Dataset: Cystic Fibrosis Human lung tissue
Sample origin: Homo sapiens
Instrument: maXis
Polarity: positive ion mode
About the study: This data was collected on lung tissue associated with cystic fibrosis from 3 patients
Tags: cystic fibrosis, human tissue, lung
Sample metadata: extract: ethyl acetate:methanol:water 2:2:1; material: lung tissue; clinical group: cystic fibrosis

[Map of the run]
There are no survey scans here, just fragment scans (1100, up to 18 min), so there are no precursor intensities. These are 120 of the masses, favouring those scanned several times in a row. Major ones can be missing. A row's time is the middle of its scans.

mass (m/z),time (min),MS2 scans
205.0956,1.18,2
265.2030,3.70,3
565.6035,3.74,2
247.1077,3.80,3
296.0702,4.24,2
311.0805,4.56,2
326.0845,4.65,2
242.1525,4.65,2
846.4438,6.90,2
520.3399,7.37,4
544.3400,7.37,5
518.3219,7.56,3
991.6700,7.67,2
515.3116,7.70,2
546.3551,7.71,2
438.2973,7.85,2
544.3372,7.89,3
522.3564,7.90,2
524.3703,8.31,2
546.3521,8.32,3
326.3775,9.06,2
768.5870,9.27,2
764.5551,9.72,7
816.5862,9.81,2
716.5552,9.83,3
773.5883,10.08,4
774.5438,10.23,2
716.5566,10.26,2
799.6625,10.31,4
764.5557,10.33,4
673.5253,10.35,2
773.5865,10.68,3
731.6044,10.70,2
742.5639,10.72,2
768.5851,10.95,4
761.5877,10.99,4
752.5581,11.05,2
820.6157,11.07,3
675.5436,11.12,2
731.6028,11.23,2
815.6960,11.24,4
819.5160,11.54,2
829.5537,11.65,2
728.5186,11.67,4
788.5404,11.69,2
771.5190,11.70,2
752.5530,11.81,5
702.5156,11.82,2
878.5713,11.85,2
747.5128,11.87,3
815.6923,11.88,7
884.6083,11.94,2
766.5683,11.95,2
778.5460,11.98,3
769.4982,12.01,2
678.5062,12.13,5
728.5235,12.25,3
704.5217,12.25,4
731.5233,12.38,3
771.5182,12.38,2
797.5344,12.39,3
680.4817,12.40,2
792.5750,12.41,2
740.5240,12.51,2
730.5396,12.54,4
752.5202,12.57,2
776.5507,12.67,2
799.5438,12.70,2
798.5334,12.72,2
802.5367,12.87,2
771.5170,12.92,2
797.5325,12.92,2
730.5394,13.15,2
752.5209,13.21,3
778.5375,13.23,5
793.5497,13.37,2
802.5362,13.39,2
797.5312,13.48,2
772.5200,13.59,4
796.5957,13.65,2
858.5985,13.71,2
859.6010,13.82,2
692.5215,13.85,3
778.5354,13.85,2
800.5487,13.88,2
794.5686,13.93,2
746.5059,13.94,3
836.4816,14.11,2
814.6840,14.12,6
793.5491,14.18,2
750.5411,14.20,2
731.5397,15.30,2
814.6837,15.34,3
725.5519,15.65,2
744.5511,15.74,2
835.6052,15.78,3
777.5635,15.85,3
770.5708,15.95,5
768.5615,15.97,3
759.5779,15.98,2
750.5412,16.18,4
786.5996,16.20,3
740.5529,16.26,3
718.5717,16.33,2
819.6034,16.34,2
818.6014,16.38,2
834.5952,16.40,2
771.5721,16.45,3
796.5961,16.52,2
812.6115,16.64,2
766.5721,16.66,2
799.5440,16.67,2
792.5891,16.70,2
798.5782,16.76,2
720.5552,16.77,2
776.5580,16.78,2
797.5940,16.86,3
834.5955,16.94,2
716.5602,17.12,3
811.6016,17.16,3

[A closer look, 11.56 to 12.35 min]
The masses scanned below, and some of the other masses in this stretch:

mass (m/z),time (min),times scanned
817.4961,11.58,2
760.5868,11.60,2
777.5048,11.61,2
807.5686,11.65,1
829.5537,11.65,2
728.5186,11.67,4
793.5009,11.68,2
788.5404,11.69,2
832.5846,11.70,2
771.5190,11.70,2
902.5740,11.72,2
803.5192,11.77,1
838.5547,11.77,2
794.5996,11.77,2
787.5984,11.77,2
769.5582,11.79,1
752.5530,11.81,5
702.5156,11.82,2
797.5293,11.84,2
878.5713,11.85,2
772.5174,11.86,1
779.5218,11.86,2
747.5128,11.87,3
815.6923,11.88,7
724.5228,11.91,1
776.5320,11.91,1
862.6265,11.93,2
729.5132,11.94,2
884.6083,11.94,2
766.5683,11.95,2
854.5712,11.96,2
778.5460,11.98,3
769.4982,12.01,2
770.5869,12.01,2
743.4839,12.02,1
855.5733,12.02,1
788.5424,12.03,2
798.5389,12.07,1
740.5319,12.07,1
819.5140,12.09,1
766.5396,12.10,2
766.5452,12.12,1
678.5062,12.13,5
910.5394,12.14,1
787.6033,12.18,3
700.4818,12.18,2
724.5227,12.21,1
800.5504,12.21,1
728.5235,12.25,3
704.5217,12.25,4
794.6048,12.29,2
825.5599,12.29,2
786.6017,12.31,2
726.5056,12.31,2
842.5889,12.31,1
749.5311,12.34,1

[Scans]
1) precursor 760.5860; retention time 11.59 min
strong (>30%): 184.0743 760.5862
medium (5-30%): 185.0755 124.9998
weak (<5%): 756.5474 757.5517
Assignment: The ion is C42H83NO8P+.

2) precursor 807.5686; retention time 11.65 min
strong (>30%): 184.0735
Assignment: Probably PC 38:6, C46H80NO8P, as [M+H]+. The selected precursor is its M+1 isotope peak.

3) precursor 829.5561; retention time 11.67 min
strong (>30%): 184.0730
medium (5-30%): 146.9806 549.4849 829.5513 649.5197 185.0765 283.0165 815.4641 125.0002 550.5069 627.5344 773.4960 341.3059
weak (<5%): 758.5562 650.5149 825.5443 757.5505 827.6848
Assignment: A weak lead: PC 40:9, C48H78NO8P, [M+H]+. The selected precursor is its M+1 isotope peak.

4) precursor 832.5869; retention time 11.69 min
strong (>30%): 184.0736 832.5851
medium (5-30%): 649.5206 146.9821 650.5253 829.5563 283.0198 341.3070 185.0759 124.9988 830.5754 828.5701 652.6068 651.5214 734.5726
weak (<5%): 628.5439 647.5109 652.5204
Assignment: Ion formula probably C46H84NNaO8P+.

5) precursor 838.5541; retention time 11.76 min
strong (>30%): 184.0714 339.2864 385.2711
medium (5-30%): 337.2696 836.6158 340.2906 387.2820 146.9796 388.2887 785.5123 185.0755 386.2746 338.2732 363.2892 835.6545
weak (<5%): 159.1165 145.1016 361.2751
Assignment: Ion formula probably C46H81NO10P+.

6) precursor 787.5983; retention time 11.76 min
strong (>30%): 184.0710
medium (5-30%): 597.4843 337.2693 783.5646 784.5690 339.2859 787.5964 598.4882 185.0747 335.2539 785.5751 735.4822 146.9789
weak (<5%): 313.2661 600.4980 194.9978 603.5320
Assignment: Fragments: 337.2693 C16H37N2O5+, 335.2539 C16H35N2O5+. Ion formula probably C43H84N2O8P+.

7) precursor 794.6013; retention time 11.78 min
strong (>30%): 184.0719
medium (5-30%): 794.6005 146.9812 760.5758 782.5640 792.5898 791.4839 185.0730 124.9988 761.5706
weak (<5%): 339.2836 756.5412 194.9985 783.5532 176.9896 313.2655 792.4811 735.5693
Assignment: C46H85NO7P+; most likely C46H84NO7P as [M+H]+. No structure assigned.

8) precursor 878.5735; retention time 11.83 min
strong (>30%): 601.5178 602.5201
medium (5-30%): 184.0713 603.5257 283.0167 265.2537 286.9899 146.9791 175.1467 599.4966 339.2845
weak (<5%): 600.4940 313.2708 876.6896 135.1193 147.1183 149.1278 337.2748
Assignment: C45H85NO13P+; most likely C45H81O13P as [M+NH4]+. No structure assigned. Likely class: Glycerophospholipids.

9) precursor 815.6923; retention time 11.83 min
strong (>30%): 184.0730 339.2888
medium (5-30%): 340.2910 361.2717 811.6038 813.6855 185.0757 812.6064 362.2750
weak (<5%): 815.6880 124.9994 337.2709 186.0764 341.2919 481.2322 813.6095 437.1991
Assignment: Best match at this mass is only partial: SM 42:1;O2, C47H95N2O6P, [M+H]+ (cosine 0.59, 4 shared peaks).

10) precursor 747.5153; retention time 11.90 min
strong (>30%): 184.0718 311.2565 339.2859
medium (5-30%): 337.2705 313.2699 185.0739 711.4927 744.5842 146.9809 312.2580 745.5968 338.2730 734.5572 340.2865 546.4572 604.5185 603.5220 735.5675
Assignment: Precursor loses 2 H2O to 711.4927.

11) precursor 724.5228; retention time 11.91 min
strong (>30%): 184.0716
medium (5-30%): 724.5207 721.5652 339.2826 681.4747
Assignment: Ion formula probably C41H75NO7P+.

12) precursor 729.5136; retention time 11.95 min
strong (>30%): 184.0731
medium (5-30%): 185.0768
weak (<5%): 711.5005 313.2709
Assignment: Candidate ion formulas, none certain: C41H69N4O7+ 0.13.

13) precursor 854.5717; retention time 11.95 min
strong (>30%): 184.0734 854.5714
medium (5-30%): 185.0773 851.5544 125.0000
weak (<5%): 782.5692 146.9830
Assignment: Probably PC 42:10, C50H80NO8P, as [M+H]+.

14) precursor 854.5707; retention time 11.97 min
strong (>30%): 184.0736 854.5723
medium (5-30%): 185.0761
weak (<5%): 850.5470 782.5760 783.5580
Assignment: [M+H]+ of PC 42:10, C50H80NO8P.

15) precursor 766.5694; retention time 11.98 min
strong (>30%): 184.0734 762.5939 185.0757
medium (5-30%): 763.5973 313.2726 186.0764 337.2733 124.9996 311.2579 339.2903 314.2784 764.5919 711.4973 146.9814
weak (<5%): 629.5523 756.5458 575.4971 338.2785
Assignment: The ion is C44H81NO7P+. Likely class: Glycerophospholipids. This scan alone may not settle the call.

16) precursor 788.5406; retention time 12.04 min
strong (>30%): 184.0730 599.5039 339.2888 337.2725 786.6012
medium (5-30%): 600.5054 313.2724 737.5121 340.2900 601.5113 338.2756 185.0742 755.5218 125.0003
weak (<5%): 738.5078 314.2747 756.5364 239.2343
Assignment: The ion is C42H79NO10P+.

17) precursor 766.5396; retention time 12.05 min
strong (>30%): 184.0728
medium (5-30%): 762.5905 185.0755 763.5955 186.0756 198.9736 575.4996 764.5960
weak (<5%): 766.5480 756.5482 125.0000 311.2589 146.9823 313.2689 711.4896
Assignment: C43H77NO8P+; most likely C43H76NO8P as [M+H]+. No structure assigned.

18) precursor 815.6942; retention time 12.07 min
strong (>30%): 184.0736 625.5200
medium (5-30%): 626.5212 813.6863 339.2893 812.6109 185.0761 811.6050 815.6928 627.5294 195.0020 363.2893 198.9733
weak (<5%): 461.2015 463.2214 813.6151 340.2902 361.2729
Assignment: Ion formula probably C47H96N2O6P+.

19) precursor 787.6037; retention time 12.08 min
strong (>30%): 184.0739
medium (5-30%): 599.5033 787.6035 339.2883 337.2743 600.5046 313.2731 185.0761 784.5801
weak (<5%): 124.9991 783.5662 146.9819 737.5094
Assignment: The ion is C44H85NO8P+. The selected precursor is its M+1 isotope peak.

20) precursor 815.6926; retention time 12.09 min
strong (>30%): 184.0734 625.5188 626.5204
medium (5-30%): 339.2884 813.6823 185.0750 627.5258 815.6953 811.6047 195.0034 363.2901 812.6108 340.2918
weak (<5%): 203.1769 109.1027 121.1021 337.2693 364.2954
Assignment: A weak lead: SM 42:1;O2, C47H95N2O6P, [M+H]+. This scan alone may not settle the call.

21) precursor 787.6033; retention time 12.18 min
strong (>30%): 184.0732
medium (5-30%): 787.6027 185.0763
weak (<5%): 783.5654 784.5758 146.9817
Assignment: The ion is C44H85NO8P+. The selected precursor is its M+1 isotope peak.

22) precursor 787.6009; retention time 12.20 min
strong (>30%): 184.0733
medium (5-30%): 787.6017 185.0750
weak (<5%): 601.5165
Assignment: The ion is C44H85NO8P+. The selected precursor is its M+1 isotope peak.

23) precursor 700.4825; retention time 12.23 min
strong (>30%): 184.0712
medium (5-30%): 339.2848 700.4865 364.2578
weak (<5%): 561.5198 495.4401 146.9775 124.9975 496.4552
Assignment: Ion formula probably C36H72NNaO8P+. Another ion of the same compound would help confirm this.

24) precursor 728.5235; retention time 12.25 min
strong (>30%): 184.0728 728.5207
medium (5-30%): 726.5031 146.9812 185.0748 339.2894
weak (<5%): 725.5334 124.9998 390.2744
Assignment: Ion formula probably C38H76NNaO8P+. Another ion of the same compound would help confirm this.

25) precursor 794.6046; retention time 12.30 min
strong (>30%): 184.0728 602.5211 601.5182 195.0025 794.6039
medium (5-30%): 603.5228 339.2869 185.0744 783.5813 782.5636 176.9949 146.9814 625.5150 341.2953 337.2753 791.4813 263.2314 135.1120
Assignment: C46H85NO7P+; most likely C46H84NO7P as [M+H]+. No structure assigned. This scan alone may not settle the call.

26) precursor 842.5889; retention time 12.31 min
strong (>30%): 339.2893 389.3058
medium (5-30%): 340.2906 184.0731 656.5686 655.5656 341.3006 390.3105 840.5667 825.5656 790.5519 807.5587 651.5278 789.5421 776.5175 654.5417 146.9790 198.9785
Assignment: Assigned product ions: 825.5656 C46H82O10P+, 807.5587 C46H80O9P+, 656.5686 C39H79NO4P+, 655.5656 C43H75O4+, 389.3058 C25H41O3+, 339.2893 C21H39O3+. The ion is C46H85NO10P+. Likely class: Glycerophospholipids.

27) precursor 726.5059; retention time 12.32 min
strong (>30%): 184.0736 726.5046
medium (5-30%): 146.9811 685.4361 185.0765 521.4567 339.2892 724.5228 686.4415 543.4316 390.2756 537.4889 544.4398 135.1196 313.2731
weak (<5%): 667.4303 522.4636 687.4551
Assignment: The ion is C38H74NNaO8P+. This scan alone may not settle the call.

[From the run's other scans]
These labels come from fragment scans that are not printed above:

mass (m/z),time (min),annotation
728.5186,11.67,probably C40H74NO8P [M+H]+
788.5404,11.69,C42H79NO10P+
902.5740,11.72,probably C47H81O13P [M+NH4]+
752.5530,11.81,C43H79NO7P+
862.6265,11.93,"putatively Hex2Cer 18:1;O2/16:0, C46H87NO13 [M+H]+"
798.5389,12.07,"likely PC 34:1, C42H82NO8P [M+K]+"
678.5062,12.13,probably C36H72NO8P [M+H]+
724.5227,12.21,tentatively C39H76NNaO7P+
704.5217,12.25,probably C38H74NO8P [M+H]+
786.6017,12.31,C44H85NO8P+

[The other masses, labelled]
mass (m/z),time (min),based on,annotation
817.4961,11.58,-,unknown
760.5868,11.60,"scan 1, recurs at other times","C42H83NO8P+ (perhaps background, or a peak's tail)"
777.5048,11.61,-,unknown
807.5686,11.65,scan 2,perhaps an isotope peak of C46H81NO8P+
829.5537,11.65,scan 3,perhaps an isotope peak of C48H79NO8P+
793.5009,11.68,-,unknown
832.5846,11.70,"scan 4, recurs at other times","tentatively C46H84NNaO8P+ (perhaps background, or a peak's tail)"
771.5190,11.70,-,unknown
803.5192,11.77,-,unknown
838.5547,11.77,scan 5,tentatively C46H81NO10P+
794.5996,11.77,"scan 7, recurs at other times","probably C46H84NO7P [M+H]+ (perhaps background, or a peak's tail)"
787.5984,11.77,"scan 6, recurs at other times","tentatively C43H84N2O8P+ (perhaps background, or a peak's tail)"
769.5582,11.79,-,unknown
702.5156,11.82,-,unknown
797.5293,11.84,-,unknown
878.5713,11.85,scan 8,probably C45H81O13P [M+NH4]+
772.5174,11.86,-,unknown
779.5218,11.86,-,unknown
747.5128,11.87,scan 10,unknown
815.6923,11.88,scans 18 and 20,"tentatively SM 42:1;O2, C47H95N2O6P [M+H]+"
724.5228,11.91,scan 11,tentatively C41H75NO7P+
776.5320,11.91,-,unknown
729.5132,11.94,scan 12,unknown
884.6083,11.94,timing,probably [M+Na]+ of the molecule that gives 862.6265 (putatively Hex2Cer 18:1;O2/16:0)
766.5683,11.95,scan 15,probably C44H81NO7P+
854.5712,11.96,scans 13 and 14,"likely PC 42:10, C50H80NO8P [M+H]+"
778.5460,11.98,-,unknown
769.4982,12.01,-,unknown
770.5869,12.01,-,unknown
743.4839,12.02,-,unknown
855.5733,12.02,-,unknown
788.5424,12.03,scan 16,C42H79NO10P+
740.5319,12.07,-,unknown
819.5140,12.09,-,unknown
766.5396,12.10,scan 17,probably C43H76NO8P [M+H]+
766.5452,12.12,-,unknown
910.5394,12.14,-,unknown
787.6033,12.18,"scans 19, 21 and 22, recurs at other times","perhaps an isotope peak of C44H85NO8P+ (perhaps background, or a peak's tail)"
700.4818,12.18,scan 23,tentatively C36H72NNaO8P+
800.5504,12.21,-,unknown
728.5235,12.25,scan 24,tentatively C38H76NNaO8P+
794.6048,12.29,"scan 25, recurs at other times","probably C46H84NO7P [M+H]+ (perhaps background, or a peak's tail)"
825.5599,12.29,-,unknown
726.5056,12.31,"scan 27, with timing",probably [M+Na]+ of the molecule that gives 704.5217 (C38H74NO8P)
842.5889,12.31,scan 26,C46H85NO10P+
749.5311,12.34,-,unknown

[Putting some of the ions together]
- At 11.93 min, 2 masses probably come from one molecule, putatively Hex2Cer 18:1;O2/16:0 (C46H87NO13): 862.6265 [M+H]+ and 884.6083 [M+Na]+.
- At 12.25 min, 2 masses probably come from one molecule, C38H74NO8P: 704.5217 [M+H]+ and 726.5056 [M+Na]+.